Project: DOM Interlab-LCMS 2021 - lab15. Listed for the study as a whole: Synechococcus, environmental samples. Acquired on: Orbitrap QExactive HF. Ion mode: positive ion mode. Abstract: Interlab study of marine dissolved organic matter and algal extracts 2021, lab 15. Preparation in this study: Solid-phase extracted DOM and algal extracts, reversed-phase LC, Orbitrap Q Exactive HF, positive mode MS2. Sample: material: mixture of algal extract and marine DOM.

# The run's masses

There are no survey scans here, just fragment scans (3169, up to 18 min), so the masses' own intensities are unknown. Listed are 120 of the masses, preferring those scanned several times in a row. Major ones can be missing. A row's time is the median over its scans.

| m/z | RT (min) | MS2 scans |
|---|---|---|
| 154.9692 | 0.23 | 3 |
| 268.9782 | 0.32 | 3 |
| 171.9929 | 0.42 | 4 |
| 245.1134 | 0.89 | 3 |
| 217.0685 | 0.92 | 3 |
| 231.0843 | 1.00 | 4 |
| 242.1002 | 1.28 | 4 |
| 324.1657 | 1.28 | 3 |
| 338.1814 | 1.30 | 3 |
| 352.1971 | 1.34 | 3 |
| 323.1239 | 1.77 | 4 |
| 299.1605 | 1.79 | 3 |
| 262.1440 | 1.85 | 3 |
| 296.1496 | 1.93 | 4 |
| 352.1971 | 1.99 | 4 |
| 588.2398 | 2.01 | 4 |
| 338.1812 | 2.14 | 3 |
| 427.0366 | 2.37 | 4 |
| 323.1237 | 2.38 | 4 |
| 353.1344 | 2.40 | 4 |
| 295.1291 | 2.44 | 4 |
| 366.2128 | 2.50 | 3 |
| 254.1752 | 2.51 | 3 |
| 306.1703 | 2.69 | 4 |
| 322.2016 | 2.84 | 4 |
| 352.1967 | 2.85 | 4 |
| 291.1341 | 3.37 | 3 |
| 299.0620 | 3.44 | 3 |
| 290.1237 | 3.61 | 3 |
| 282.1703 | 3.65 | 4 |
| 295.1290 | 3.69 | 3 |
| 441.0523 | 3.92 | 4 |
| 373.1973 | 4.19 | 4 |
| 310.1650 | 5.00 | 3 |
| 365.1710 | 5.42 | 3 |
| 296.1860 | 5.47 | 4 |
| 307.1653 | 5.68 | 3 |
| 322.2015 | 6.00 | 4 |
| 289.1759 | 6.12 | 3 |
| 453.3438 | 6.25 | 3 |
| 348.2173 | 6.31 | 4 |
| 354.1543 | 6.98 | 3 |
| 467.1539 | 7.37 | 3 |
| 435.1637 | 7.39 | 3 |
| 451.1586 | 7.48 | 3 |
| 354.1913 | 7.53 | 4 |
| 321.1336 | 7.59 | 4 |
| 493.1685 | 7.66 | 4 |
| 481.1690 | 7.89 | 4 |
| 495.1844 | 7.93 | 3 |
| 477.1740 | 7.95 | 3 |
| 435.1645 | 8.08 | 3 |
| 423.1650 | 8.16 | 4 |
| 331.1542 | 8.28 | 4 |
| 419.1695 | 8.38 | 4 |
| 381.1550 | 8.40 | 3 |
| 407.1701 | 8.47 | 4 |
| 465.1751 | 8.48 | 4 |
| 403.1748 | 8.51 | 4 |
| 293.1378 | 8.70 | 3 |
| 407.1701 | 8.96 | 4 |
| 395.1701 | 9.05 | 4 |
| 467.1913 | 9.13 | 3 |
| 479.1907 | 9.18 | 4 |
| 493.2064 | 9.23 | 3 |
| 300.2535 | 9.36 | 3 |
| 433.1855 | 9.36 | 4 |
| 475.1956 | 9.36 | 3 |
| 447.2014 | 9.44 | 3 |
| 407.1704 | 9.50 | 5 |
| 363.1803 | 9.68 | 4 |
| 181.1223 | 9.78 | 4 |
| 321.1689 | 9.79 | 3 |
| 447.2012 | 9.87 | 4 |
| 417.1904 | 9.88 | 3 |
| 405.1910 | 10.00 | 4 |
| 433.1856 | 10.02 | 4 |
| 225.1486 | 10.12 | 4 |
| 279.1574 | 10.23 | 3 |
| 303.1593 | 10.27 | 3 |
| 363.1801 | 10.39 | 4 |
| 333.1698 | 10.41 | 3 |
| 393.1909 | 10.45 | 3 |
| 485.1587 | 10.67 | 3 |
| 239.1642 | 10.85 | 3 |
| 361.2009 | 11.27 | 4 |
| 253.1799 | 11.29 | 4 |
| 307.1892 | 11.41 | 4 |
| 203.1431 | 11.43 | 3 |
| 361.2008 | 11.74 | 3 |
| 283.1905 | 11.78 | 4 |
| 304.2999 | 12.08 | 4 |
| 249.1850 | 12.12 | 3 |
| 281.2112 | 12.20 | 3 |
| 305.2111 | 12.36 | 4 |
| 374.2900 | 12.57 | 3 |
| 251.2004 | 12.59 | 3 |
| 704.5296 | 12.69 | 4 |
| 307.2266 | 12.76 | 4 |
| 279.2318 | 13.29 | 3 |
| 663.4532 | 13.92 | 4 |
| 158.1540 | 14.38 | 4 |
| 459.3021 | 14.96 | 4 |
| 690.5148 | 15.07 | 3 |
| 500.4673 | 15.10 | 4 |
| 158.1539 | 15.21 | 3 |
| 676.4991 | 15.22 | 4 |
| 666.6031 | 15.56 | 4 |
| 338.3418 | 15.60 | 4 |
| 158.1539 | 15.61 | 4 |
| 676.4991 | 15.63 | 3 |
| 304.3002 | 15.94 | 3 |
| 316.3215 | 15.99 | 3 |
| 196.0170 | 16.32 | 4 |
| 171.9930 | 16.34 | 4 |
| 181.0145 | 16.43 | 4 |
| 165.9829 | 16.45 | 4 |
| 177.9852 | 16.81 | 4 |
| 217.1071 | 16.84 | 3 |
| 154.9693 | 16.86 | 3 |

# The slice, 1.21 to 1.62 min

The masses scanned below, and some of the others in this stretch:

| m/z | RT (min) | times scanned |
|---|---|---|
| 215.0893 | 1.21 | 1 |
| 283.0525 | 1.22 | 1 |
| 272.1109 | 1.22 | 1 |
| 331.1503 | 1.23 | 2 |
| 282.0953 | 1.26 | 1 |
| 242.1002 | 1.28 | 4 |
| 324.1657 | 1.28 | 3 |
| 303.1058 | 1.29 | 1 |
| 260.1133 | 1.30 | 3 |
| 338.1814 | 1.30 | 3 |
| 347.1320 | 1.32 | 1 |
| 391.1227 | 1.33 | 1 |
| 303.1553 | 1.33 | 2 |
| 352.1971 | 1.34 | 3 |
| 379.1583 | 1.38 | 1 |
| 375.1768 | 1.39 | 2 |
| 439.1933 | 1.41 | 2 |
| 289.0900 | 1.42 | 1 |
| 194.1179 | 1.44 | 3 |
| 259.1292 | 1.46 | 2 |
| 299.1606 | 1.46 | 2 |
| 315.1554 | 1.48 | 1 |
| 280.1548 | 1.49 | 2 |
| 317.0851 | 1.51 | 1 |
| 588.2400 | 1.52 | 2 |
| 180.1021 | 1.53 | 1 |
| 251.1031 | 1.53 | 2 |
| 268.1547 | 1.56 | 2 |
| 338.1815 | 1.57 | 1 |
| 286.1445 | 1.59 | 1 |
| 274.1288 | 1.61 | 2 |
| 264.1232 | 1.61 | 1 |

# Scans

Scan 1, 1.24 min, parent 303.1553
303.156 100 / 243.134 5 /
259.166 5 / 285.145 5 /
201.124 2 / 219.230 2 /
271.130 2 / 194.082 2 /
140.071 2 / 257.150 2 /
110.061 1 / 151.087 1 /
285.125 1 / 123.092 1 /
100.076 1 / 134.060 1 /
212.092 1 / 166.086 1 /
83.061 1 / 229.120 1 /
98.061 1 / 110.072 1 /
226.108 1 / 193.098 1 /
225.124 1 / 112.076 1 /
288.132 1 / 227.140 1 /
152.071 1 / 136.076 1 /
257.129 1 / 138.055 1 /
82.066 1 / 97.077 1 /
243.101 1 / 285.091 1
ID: Tentative composition C13H23N2O6+.
Assigned peaks: m/z 303.156 C13H23N2O6+ precursor; m/z 288.132 C12H20N2O6+•; m/z 285.145 C13H21N2O5+ loss of H2O; m/z 271.130 C12H19N2O5+ loss of CH4O; m/z 259.166 C12H23N2O4+ loss of CO2; m/z 257.150 C12H21N2O4+ loss of CH2O2; m/z 243.134 C11H19N2O4+ loss of C2H4O2; m/z 227.140 C11H19N2O3+ loss of C2H4O3; m/z 226.108 C11H16NO4+ loss of C2H7NO2; m/z 225.124 C11H17N2O3+ loss of C2H6O3; m/z 212.092 C10H14NO4+ loss of C3H9NO2; m/z 201.124 C9H17N2O3+; m/z 194.082 C10H12NO3+; m/z 193.098 C10H13N2O2+; m/z 166.086 C9H12NO2+; m/z 152.071 C8H10NO2+; m/z 151.087 C8H11N2O+; m/z 140.071 C7H10NO2+; m/z 138.055 C7H8NO2+; m/z 136.076 C8H10NO+; m/z 134.060 C8H8NO+; m/z 123.092 C7H11N2+; m/z 112.076 C6H10NO+; m/z 110.061 C6H8NO+; m/z 100.076 C5H10NO+; m/z 98.061 C5H8NO+; m/z 97.077 C5H9N2+; m/z 83.061 C4H7N2+; m/z 82.066 C5H8N+

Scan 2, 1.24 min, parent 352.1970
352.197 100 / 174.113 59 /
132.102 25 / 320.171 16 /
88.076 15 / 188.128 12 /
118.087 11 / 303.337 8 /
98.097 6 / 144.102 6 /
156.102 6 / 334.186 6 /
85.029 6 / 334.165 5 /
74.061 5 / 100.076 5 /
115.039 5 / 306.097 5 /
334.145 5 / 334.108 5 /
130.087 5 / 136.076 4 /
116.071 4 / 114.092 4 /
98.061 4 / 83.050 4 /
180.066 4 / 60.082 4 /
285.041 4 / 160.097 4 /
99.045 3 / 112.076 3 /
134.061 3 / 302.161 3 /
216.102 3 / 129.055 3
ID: C15H30NO8+; most likely C15H29NO8 as [M+H]+. No structure assigned.
Assigned peaks: m/z 352.197 C15H30NO8+ precursor; m/z 320.171 C14H26NO7+ loss of CH4O; m/z 302.161 C14H24NO6+; m/z 188.128 C9H18NO3+; m/z 180.066 C9H10NO3+; m/z 174.113 C8H16NO3+; m/z 160.097 C7H14NO3+; m/z 156.102 C8H14NO2+; m/z 144.102 C7H14NO2+; m/z 136.076 C8H10NO+; m/z 134.061 C8H8NO+; m/z 132.102 C6H14NO2+; m/z 130.087 C6H12NO2+; m/z 129.055 C6H9O3+; m/z 118.087 C5H12NO2+; m/z 116.071 C5H10NO2+; m/z 115.039 C5H7O3+; m/z 114.092 C6H12NO+; m/z 112.076 C6H10NO+; m/z 100.076 C5H10NO+; m/z 99.045 C5H7O2+; m/z 98.097 C6H12N+; m/z 98.061 C5H8NO+; m/z 88.076 C4H10NO+; m/z 85.029 C4H5O2+; m/z 83.050 C5H7O+; m/z 74.061 C3H8NO+; m/z 60.082 C3H10N+

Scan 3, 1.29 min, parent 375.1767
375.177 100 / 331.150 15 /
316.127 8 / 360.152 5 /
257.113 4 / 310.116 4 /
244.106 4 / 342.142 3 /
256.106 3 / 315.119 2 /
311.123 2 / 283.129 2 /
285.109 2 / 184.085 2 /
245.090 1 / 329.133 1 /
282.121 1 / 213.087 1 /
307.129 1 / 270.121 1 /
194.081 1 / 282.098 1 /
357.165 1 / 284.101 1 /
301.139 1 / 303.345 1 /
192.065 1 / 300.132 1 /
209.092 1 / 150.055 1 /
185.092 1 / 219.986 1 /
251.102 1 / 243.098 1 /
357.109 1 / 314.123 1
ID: C16H27N2O8+; most likely C16H26N2O8 as [M+H]+. No structure assigned.
Assigned peaks: m/z 375.177 C16H27N2O8+ precursor; m/z 342.142 C15H22N2O7+•; m/z 331.150 C14H23N2O7+ loss of C2H4O; m/z 316.127 C13H20N2O7+•; m/z 315.119 C13H19N2O7+ loss of C3H8O; m/z 310.116 C14H18N2O6+•; m/z 307.129 C15H19N2O5+; m/z 301.139 C13H21N2O6+ loss of C3H6O2; m/z 285.109 C12H17N2O6+ loss of C4H10O2; m/z 283.129 C13H19N2O5+ loss of C3H8O3; m/z 282.098 C13H16NO6+; m/z 257.113 C11H17N2O5+; m/z 256.106 C11H16N2O5+•; m/z 244.106 C10H16N2O5+•; m/z 213.087 C9H13N2O4+; m/z 209.092 C10H13N2O3+; m/z 194.081 C10H12NO3+; m/z 192.065 C10H10NO3+; m/z 185.092 C8H13N2O3+; m/z 184.085 C8H12N2O3+•; m/z 150.055 C8H8NO2+

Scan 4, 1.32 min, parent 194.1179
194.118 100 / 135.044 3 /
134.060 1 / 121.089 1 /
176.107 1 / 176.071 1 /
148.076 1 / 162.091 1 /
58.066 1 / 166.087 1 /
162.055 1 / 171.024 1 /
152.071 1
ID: Tentative composition C11H16NO2+.
Assigned peaks: m/z 194.118 C11H16NO2+ precursor; m/z 176.107 C11H14NO+ loss of H2O; m/z 166.087 C9H12NO2+ loss of C2H4; m/z 162.091 C10H12NO+ loss of CH4O; m/z 152.071 C8H10NO2+ loss of C3H6; m/z 148.076 C9H10NO+ loss of C2H6O; m/z 135.044 C8H7O2+ loss of C3H9N; m/z 134.060 C8H8NO+ loss of C3H8O; m/z 121.089 C8H11N+•; m/z 58.066 C3H8N+

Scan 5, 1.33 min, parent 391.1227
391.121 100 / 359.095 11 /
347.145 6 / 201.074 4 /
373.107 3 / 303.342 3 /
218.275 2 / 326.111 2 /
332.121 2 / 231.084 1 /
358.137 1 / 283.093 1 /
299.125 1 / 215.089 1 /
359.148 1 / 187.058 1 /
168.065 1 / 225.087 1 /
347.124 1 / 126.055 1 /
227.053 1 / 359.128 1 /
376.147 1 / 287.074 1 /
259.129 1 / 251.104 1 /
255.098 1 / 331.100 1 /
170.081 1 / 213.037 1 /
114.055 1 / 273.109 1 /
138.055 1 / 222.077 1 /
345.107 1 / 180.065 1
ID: By mass alone: 170.081 C8H12NO3+, 168.065 C8H10NO3+, 138.055 C7H8NO2+, 126.055 C6H8NO2+, 114.055 C5H8NO2+.

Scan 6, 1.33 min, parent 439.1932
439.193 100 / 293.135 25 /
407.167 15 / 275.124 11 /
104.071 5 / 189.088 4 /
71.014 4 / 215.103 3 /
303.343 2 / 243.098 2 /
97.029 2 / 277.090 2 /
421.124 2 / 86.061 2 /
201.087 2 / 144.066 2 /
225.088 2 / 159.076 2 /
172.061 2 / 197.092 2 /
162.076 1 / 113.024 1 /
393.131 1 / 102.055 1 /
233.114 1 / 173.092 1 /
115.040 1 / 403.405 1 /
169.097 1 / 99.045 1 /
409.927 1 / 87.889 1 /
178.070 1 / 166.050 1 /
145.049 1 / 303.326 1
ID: By mass alone: 173.092 C7H13N2O3+, 172.061 C7H10NO4+, 159.076 C6H11N2O3+, 144.066 C6H10NO3+, 113.024 C5H5O3+, 104.071 C4H10NO2+, 102.055 C4H8NO2+, 97.029 C5H5O2+.

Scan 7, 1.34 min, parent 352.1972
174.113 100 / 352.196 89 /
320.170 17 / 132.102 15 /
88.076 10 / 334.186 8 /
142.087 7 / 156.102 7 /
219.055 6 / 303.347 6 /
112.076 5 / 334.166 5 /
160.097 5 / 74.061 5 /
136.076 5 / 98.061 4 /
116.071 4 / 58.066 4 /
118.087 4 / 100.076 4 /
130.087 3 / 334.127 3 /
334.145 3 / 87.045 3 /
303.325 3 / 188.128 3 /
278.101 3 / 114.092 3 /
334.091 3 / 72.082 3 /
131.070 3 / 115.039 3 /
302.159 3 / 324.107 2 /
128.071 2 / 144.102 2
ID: C15H30NO8+; most likely C15H29NO8 as [M+H]+. No structure assigned.
Assigned peaks: m/z 352.196 C15H30NO8+ precursor; m/z 174.113 C8H16NO3+; m/z 160.097 C7H14NO3+; m/z 156.102 C8H14NO2+; m/z 142.087 C7H12NO2+; m/z 136.076 C8H10NO+; m/z 132.102 C6H14NO2+; m/z 116.071 C5H10NO2+; m/z 112.076 C6H10NO+; m/z 98.061 C5H8NO+; m/z 88.076 C4H10NO+; m/z 74.061 C3H8NO+; m/z 58.066 C3H8N+

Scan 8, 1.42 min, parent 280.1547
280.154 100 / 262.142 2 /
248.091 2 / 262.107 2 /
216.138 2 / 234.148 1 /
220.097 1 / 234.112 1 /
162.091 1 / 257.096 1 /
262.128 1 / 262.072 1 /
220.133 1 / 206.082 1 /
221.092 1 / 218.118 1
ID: Ion formula C15H22NO4+; adduct and structure open. This scan alone may not settle the call.

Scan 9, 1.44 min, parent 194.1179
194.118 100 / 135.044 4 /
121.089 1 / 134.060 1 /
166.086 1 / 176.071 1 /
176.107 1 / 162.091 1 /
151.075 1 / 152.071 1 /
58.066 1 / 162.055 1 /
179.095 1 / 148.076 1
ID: Tentative composition C11H16NO2+.
Assigned peaks: m/z 194.118 C11H16NO2+ precursor; m/z 179.095 C10H13NO2+•; m/z 176.107 C11H14NO+ loss of H2O; m/z 166.086 C9H12NO2+ loss of C2H4; m/z 162.091 C10H12NO+ loss of CH4O; m/z 152.071 C8H10NO2+ loss of C3H6; m/z 151.075 C9H11O2+ loss of C2H5N; m/z 148.076 C9H10NO+ loss of C2H6O; m/z 135.044 C8H7O2+ loss of C3H9N; m/z 134.060 C8H8NO+ loss of C3H8O; m/z 121.089 C8H11N+•; m/z 58.066 C3H8N+

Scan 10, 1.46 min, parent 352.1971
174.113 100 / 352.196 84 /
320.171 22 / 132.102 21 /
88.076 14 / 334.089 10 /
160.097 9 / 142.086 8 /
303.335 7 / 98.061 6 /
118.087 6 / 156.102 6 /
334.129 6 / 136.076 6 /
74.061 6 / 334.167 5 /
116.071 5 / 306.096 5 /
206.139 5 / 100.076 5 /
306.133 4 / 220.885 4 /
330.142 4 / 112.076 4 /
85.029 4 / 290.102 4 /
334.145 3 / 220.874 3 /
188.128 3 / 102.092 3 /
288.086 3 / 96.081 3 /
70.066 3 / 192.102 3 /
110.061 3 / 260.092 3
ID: C15H30NO8+; most likely C15H29NO8 as [M+H]+. No structure assigned.
Assigned peaks: m/z 352.196 C15H30NO8+ precursor; m/z 320.171 C14H26NO7+ loss of CH4O; m/z 206.139 C9H20NO4+; m/z 174.113 C8H16NO3+; m/z 160.097 C7H14NO3+; m/z 156.102 C8H14NO2+; m/z 142.086 C7H12NO2+; m/z 136.076 C8H10NO+; m/z 132.102 C6H14NO2+; m/z 118.087 C5H12NO2+; m/z 116.071 C5H10NO2+; m/z 100.076 C5H10NO+; m/z 98.061 C5H8NO+; m/z 88.076 C4H10NO+; m/z 74.061 C3H8NO+

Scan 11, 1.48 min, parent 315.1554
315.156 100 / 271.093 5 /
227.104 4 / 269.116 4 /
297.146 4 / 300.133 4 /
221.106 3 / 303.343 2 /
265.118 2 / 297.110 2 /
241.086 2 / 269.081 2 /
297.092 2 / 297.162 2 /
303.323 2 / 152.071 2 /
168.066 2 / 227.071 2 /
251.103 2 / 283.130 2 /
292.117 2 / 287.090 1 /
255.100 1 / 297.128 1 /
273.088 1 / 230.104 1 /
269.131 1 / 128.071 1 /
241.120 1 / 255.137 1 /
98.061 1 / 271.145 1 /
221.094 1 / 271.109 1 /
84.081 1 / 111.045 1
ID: Tentative composition C14H23N2O6+. This scan alone may not settle the call.

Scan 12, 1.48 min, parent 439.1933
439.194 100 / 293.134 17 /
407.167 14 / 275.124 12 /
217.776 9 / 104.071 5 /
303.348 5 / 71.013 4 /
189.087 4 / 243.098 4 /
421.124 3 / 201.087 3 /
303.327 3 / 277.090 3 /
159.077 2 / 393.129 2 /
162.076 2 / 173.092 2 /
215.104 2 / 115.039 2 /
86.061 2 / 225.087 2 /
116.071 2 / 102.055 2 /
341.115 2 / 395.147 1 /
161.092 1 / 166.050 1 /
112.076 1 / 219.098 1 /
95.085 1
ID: By mass alone: 173.092 C7H13N2O3+, 162.076 C6H12NO4+, 159.077 C6H11N2O3+, 116.071 C5H10NO2+, 115.039 C5H7O3+, 112.076 C6H10NO+, 104.071 C4H10NO2+, 102.055 C4H8NO2+.

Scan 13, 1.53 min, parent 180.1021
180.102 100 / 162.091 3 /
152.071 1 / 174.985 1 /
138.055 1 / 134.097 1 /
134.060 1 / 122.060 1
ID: C10H14NO2+; most likely C10H13NO2 as [M+H]+. No structure assigned.
Assigned peaks: m/z 180.102 C10H14NO2+ precursor; m/z 162.091 C10H12NO+ loss of H2O; m/z 152.071 C8H10NO2+ loss of C2H4; m/z 138.055 C7H8NO2+ loss of C3H6; m/z 134.097 C9H12N+ loss of CH2O2; m/z 134.060 C8H8NO+ loss of C2H6O; m/z 122.060 C7H8NO+ loss of C3H6O
Candidates for C10H13NO2 [M+H]+, with the chance of each: fusaric acid, CCCCc1ccc(C(=O)O)nc1, p=0.07; CC(O)=C1CC(=O)C2=C1CCCN2, p=0.06; other, p=0.87

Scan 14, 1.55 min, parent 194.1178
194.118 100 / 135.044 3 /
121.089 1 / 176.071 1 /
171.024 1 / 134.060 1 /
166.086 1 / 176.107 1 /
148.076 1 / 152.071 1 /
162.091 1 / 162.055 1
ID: Ion formula C11H16NO2+; adduct and structure open.
Assigned peaks: m/z 194.118 C11H16NO2+ precursor; m/z 176.107 C11H14NO+ loss of H2O; m/z 166.086 C9H12NO2+ loss of C2H4; m/z 162.091 C10H12NO+ loss of CH4O; m/z 152.071 C8H10NO2+ loss of C3H6; m/z 148.076 C9H10NO+ loss of C2H6O; m/z 135.044 C8H7O2+ loss of C3H9N; m/z 134.060 C8H8NO+ loss of C3H8O; m/z 121.089 C8H11N+•

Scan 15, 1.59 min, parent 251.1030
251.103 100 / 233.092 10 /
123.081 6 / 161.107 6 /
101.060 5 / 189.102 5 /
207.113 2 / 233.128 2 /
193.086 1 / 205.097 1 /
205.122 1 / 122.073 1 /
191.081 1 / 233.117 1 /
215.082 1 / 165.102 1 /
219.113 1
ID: Ion formula C12H15N2O4+; adduct and structure open.
Assigned peaks: m/z 251.103 C12H15N2O4+ precursor; m/z 233.092 C12H13N2O3+ loss of H2O; m/z 215.082 C12H11N2O2+ loss of 2 H2O; m/z 207.113 C11H15N2O2+ loss of CO2; m/z 205.097 C11H13N2O2+ loss of CH2O2; m/z 193.086 C11H13O3+ loss of CH2N2O; m/z 191.081 C10H11N2O2+ loss of C2H4O2; m/z 189.102 C11H13N2O+ loss of CH2O3; m/z 165.102 C9H13N2O+ loss of C3H2O3; m/z 161.107 C10H13N2+ loss of C2H2O4; m/z 123.081 C8H11O+; m/z 101.060 C5H9O2+

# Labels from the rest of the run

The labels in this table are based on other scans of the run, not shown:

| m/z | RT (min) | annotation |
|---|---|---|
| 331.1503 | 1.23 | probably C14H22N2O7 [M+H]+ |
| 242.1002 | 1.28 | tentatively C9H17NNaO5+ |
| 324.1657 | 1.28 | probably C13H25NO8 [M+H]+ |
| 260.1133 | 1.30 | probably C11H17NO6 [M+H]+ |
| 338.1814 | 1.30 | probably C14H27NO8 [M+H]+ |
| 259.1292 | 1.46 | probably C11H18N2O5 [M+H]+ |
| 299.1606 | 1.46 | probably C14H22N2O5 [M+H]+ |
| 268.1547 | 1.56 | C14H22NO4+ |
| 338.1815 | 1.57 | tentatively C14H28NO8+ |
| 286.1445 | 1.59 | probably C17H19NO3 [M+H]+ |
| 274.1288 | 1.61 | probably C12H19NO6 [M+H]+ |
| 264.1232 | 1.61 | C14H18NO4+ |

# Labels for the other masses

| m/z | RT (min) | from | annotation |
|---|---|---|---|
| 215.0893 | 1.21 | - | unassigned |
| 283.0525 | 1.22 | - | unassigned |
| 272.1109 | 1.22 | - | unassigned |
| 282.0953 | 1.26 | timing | probably [M+Na]+ of the molecule that gives 260.1133 (C11H17NO6) |
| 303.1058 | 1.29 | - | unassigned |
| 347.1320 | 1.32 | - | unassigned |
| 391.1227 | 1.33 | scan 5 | unassigned |
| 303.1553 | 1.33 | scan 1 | tentatively C13H23N2O6+ |
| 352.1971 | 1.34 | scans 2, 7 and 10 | probably C15H29NO8 [M+H]+ |
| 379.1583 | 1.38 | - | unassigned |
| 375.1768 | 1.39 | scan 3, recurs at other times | probably C16H26N2O8 [M+H]+ (perhaps background, or a peak's tail) |
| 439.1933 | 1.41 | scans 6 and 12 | unassigned |
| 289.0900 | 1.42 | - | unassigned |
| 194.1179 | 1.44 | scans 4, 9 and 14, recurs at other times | tentatively C11H16NO2+ (perhaps background, or a peak's tail) |
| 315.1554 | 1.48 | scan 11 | tentatively C14H23N2O6+ |
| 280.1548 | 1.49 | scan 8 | probably C15H22NO4+ |
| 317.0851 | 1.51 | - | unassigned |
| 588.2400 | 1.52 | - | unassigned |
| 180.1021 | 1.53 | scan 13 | probably C10H13NO2 [M+H]+ |
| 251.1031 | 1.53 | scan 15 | C12H15N2O4+ |

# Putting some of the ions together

- At 1.30 min, 2 masses probably come from one molecule, C11H17NO6: 260.1133 [M+H]+ and 282.0953 [M+Na]+.